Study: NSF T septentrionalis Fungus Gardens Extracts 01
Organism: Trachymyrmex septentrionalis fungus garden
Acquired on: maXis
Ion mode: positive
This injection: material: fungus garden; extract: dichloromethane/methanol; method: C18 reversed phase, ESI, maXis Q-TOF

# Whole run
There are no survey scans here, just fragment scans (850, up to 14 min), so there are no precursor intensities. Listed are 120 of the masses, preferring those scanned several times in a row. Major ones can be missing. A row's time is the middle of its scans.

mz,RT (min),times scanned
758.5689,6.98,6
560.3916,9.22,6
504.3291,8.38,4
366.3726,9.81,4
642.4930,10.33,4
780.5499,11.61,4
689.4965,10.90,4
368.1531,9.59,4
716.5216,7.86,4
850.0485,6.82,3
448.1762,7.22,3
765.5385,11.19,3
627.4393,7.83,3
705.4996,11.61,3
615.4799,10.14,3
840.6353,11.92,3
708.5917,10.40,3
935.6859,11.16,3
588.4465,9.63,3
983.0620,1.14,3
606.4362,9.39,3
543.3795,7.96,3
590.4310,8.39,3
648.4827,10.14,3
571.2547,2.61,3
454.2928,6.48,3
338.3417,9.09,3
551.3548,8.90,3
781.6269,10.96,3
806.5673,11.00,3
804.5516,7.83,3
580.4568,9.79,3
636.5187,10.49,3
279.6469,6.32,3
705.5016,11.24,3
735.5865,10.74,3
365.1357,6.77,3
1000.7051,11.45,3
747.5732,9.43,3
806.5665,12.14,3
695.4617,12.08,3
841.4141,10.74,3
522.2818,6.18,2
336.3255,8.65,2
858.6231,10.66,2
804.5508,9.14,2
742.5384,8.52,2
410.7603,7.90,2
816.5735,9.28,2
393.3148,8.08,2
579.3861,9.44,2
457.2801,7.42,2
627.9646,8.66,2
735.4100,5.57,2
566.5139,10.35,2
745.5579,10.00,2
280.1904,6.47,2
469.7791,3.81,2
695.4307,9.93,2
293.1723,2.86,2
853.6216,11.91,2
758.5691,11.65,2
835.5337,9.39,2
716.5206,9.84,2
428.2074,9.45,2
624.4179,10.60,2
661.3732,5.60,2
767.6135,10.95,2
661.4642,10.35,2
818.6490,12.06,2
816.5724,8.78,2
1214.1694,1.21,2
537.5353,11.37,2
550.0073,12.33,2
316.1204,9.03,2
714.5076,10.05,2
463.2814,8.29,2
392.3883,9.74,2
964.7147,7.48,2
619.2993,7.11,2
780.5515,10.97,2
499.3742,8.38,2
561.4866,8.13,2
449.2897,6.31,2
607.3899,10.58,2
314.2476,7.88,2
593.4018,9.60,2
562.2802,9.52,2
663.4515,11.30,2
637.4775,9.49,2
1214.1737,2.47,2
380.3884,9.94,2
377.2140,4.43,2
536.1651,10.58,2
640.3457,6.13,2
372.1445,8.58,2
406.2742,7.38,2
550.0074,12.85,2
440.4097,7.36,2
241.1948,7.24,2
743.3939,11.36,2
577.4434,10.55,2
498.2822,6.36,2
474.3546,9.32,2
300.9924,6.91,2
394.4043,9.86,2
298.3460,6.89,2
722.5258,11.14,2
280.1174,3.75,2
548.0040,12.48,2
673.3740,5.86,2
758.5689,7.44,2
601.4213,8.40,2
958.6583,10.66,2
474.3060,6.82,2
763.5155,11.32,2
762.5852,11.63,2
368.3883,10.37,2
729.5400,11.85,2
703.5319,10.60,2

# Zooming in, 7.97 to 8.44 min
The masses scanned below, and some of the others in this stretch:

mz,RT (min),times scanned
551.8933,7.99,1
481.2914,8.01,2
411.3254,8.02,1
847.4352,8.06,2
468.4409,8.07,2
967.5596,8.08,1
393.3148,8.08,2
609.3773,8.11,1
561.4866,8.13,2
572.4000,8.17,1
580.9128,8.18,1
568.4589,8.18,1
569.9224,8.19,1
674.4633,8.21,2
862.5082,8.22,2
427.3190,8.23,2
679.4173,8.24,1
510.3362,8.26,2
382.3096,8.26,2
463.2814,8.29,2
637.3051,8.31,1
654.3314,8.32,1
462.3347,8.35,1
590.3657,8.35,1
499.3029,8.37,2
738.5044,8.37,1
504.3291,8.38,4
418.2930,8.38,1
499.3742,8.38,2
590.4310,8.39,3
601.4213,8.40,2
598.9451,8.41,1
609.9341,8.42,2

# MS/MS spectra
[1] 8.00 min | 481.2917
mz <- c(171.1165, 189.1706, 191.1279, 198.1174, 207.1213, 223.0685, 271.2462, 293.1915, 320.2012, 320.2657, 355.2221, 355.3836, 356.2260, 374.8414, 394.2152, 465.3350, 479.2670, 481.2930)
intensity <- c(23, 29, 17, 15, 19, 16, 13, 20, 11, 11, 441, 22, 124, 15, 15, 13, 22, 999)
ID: Ion formula probably C28H42NaO5+. This scan alone may not settle the call.

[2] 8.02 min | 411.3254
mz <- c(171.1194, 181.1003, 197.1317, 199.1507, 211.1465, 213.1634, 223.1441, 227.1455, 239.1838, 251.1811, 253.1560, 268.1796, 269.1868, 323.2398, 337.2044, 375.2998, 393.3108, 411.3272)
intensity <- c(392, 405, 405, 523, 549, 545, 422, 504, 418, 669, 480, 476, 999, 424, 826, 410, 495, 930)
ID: Ion formula probably C28H43O2+. Much of the strong signal is not assigned to this ion.

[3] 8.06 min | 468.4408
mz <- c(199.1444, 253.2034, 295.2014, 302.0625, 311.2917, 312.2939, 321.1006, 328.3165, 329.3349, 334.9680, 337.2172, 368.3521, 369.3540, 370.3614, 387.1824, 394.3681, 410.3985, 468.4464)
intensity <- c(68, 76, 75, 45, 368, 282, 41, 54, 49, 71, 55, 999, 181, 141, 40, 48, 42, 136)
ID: The ion is C29H58NO3+. This scan alone may not settle the call. Estimated probability 0.93.
Peak assignments: 368.3521 C23H46NO2+ loss of C6H12O | 394.3681 C25H48NO2+ loss of C4H10O | 410.3985 C26H52NO2+ loss of C3H6O

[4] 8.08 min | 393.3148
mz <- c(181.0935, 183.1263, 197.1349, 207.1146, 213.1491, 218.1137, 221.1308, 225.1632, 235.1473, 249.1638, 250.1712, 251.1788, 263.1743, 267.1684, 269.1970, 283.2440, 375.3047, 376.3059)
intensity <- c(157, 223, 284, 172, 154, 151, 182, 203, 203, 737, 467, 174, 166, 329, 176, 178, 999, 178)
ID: Ion formula probably C28H41O+.

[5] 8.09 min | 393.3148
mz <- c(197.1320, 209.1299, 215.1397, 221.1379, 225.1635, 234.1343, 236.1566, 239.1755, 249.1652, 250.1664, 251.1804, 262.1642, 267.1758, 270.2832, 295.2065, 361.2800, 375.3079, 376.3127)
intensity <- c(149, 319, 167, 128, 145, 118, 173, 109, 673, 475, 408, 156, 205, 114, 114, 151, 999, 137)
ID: Ion formula probably C28H41O+.

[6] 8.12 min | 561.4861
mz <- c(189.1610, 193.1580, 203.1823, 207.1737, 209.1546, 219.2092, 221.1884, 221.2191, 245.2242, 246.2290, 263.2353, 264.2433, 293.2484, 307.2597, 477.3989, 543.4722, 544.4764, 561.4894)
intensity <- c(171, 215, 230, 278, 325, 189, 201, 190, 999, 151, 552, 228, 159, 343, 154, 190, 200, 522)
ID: The ion is C36H65O4+.

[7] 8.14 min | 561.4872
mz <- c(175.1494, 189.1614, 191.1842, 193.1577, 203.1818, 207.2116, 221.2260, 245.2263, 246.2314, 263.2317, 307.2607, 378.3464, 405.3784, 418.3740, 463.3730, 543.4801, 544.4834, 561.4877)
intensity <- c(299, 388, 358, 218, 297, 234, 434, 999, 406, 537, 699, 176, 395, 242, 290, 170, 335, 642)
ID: The ion is C36H65O4+. Much of the strong signal is not assigned to this ion.

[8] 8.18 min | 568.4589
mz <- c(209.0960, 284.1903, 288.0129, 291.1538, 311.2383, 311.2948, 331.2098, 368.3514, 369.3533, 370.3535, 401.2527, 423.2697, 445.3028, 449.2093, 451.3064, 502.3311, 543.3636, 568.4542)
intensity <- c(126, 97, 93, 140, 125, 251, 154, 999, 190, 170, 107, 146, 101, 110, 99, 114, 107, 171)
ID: Ion formula probably C33H62NO6+. This scan alone may not settle the call. Estimated probability 0.75.
Peak assignments: 209.0960 C15H13O+ | 311.2948 C20H39O2+ | 331.2098 C17H31O6+ | 368.3514 C23H46NO2+ | 568.4542 precursor

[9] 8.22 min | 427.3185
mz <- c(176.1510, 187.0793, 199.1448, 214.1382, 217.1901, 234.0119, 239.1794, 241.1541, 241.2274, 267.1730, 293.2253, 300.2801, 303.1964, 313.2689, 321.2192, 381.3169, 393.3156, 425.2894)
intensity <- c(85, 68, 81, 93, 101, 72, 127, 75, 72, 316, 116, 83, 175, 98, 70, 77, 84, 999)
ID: Ion formula probably C28H43O3+. This scan alone may not settle the call.

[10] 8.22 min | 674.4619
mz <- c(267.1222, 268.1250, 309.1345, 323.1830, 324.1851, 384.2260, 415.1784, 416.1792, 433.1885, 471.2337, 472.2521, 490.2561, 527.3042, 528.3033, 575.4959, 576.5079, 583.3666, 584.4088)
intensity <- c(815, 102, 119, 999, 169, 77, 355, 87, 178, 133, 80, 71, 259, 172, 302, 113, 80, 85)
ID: Ion formula probably C39H64NO8+. This ion alone may not settle the call.

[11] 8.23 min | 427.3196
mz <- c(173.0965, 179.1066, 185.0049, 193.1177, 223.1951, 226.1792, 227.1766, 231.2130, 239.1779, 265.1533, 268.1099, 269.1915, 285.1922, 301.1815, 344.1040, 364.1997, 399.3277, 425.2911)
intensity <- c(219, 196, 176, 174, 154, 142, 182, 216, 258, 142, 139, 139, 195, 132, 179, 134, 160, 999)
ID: Ion formula probably C28H43O3+. Much of the strong signal is not assigned to this ion.

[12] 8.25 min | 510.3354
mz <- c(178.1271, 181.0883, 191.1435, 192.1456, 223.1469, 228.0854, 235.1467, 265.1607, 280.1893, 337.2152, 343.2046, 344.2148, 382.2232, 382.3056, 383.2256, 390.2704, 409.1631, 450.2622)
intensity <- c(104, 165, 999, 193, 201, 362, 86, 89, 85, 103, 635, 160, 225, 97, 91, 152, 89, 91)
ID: Likely formula C35H40O2 ([M+NH4]+, ion C35H44NO2+). This scan alone may not settle the call. Estimated probability 0.80.
Peak assignments: 181.0883 C13H11N+• | 191.1435 C13H19O+ | 223.1469 C17H19+ | 337.2152 C23H29O2+ loss of C12H15N | 343.2046 C25H27O+ loss of C10H17NO | 344.2148 C25H28O+•

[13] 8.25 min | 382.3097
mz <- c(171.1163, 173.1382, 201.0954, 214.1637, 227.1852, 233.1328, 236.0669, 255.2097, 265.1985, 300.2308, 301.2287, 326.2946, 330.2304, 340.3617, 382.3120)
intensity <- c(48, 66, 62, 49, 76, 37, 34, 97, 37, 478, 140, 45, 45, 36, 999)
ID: Ion formula probably C26H40NO+. This scan alone may not settle the call. Estimated probability 0.72.
Peak assignments: 171.1163 C13H15+ | 255.2097 C19H27+ loss of C7H13NO | 300.2308 C20H30NO+ loss of C6H10 | 382.3120 precursor
Candidates for C26H39NO [M+H]+, with the chance of each: C=C1CC23CCC4C(C)(C(=O)NC5CCCCC5)CCCC4(C)C2=CCC1C3, p=0.12 | not listed, p=0.88

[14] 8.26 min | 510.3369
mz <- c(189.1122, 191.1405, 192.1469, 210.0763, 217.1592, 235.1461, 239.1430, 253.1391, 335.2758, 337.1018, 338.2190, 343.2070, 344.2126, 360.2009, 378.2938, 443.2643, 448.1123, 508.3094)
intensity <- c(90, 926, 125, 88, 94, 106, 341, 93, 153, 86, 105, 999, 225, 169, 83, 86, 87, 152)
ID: Ion formula probably C35H44NO2+. This scan alone may not settle the call.

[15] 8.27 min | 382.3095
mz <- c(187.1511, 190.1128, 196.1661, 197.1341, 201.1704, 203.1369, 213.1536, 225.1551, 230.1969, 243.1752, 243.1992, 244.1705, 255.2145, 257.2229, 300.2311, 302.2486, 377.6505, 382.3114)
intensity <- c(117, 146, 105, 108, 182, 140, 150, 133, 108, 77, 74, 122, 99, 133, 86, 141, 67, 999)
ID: Ion formula probably C26H40NO+. This scan alone may not settle the call.

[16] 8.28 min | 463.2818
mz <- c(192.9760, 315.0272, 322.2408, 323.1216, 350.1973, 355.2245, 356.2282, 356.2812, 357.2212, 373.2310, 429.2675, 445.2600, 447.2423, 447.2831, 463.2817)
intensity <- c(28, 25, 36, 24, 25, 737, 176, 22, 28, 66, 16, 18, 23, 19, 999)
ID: Ion formula probably C28H40NaO4+. This ion alone may not settle the call. Estimated probability 0.81.
Peak assignments: 355.2245 C21H32NaO3+ loss of C7H8O | 463.2817 precursor

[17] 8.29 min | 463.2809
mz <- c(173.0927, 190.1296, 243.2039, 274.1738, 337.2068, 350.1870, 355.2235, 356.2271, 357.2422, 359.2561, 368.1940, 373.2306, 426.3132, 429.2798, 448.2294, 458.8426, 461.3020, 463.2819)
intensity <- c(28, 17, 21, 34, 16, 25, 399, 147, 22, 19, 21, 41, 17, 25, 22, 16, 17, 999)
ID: Ion formula probably C28H40NaO4+. This scan alone may not settle the call. Estimated probability 0.73.
Peak assignments: 173.0927 C10H14NaO+ | 355.2235 C21H32NaO3+ loss of C7H8O | 357.2422 C23H33O3+ loss of C5H7NaO | 463.2819 precursor
Candidates for C28H40O4 [M+Na]+, with the chance of each: Jiangxienone, CC(C)C(C)C=CC(C)C1CCC2C(=CC(=O)OC3(C)CCC=CC3=O)C(=O)CCC21C, p=0.29 | not listed, p=0.71

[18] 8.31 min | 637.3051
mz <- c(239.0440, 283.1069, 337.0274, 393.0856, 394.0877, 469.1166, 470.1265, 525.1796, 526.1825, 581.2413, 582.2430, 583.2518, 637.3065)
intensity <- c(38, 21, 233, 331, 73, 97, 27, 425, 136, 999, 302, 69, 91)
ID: Ion formula probably C33H51O8P2+. Estimated probability 0.58.
Peak assignments: 393.0856 C15H23O8P2+ | 469.1166 C21H27O8P2+ loss of C12H24 | 525.1796 C25H35O8P2+ loss of C8H16 | 581.2413 C29H43O8P2+ loss of C4H8 | 637.3065 precursor
Candidates for C33H50O8P2 [M+H]+, with the chance of each: CC(C)(C)c1ccc(OP2(=O)OCC3(CO2)COP(=O)(Oc2ccc(C(C)(C)C)cc2C(C)(C)C)OC3)c(C(C)(C)C)c1, p=0.47 | not listed, p=0.53

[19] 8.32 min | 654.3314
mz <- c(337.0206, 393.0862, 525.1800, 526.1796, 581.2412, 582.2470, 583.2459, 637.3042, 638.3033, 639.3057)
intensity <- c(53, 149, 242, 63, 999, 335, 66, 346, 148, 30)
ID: Ion formula probably C33H54NO8P2+. The call may need more than this one scan. Estimated probability 0.69.
Peak assignments: 393.0862 C15H23O8P2+ | 525.1800 C25H35O8P2+ loss of C8H19N | 581.2412 C29H43O8P2+ loss of C4H11N | 637.3042 C33H51O8P2+ loss of NH3
Candidates for C33H50O8P2 [M+NH4]+, with the chance of each: CC(C)(C)c1ccc(OP2(=O)OCC3(CO2)COP(=O)(Oc2ccc(C(C)(C)C)cc2C(C)(C)C)OC3)c(C(C)(C)C)c1, p=0.34 | not listed, p=0.66

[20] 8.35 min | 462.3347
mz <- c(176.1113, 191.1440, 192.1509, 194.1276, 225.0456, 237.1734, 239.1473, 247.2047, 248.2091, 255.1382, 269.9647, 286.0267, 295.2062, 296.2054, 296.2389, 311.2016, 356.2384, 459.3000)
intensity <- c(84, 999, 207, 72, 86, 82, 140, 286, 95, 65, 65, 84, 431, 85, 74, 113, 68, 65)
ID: Ion formula probably C31H44NO2+. This scan alone may not settle the call.

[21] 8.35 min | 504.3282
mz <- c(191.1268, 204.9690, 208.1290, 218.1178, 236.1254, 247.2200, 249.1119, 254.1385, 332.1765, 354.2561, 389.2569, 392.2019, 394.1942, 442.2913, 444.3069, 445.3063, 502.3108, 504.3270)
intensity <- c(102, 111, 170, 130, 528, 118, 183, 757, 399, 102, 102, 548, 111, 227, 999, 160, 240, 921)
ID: Likely formula C27H47NO6 ([M+Na]+, ion C27H47NNaO6+). This scan alone may not settle the call. Estimated probability 0.89.
Peak assignments: 191.1268 C9H19O4+ | 218.1178 C13H16NO2+ | 236.1254 C11H19NNaO3+ | 249.1119 C14H17O4+ | 254.1385 C13H20NO4+ | 354.2561 C24H34O2+• | 442.2913 C25H41NNaO4+ loss of C2H6O2 | 444.3069 C25H43NNaO4+ loss of C2H4O2 | 504.3270 precursor

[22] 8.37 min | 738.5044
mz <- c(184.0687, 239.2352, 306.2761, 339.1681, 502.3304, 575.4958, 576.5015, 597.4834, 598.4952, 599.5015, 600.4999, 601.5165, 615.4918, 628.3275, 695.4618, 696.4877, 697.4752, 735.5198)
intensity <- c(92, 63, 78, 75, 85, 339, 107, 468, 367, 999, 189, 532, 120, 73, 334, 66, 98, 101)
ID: Ion formula probably C41H73NO8P+. Estimated probability 0.80. Class: Glycerophospholipids.
Peak assignments: 502.3304 C26H49NO6P+ | 598.4952 C35H69NO4P+ loss of C6H4O4 | 599.5015 C39H67O4+ loss of C2H6NO4P | 600.4999 C38H66NO4+ loss of C3H7O4P | 601.5165 C39H69O4+ loss of C2H4NO4P | 615.4918 C39H68O3P+ loss of C2H5NO5 | 695.4618 C39H68O8P+ loss of C2H5N

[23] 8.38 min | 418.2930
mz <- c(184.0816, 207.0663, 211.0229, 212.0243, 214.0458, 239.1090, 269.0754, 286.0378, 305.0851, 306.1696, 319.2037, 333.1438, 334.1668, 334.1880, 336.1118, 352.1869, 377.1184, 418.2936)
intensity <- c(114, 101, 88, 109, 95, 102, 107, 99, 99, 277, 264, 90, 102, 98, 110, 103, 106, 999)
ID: Ion formula probably C25H40NO4+. This scan alone may not settle the call.

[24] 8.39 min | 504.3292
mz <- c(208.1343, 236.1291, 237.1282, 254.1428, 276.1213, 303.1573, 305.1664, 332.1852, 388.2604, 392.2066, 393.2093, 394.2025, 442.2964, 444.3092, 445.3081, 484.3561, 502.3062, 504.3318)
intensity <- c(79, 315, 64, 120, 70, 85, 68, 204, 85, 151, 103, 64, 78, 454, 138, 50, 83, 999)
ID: The ion is C27H47NNaO6+. This scan alone may not settle the call.

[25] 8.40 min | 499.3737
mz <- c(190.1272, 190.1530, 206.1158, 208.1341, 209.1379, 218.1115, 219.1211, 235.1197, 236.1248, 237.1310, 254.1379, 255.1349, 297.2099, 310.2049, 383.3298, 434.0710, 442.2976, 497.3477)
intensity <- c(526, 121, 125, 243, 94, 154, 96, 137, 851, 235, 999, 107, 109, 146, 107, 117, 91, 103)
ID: Elutes with scan 21, and together they fit one molecule, C27H47NO6, as [M+Na]+ there and [M+NH4]+ here. That would make the ion C27H51N2O6+.
Peak assignments: 235.1197 C13H17NO3+• | 254.1379 C13H20NO4+ | 255.1349 C12H19N2O4+

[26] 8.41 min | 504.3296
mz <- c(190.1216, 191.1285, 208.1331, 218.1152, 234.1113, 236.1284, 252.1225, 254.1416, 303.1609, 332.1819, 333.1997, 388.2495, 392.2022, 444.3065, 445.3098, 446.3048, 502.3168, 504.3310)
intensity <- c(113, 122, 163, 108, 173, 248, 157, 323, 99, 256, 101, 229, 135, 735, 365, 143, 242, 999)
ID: Likely formula C27H47NO6 ([M+Na]+, ion C27H47NNaO6+). This scan alone may not settle the call. Estimated probability 0.89.
Peak assignments: 190.1216 C12H16NO+ | 191.1285 C9H19O4+ | 208.1331 C12H18NO2+ | 218.1152 C11H17NNaO2+ | 234.1113 C13H16NO3+ | 236.1284 C13H18NO3+ | 252.1225 C13H18NO4+ | 332.1819 C17H27NNaO4+ loss of C10H20O2 | 392.2022 C19H31NNaO6+ loss of C8H16 | 444.3065 C25H43NNaO4+ loss of C2H4O2 | 504.3310 precursor

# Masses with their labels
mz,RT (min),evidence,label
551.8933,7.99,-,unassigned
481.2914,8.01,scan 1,tentatively C28H42NaO5+
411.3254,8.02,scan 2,tentatively C28H43O2+ (the spectrum may be mixed)
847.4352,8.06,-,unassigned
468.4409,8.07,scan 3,probably C29H58NO3+
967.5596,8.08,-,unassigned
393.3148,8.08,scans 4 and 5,tentatively C28H41O+
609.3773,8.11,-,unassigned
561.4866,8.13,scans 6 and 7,probably C36H65O4+
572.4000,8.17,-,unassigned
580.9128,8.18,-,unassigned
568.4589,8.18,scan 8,tentatively C33H62NO6+
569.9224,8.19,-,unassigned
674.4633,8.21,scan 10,tentatively C39H64NO8+
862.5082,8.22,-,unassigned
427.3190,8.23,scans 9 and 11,tentatively C28H43O3+
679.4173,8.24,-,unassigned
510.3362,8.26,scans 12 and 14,probably C35H40O2 [M+NH4]+
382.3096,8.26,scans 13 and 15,tentatively C26H40NO+
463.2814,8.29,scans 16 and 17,tentatively C28H40NaO4+
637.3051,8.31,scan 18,tentatively C33H51O8P2+
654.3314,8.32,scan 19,tentatively C33H54NO8P2+
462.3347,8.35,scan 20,tentatively C31H44NO2+
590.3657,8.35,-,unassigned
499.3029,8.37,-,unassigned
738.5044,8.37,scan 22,tentatively C41H73NO8P+
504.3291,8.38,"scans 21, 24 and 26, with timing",probably [M+Na]+ of the molecule that gives 499.3742 (C27H47NO6)
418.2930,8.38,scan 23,tentatively C25H40NO4+
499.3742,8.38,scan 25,probably C27H47NO6 [M+NH4]+
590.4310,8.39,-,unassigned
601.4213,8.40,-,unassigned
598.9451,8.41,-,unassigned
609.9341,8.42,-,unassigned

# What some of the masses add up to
- At 8.38 min, 2 masses probably come from one molecule, C27H47NO6: 499.3742 [M+NH4]+ and 504.3291 [M+Na]+.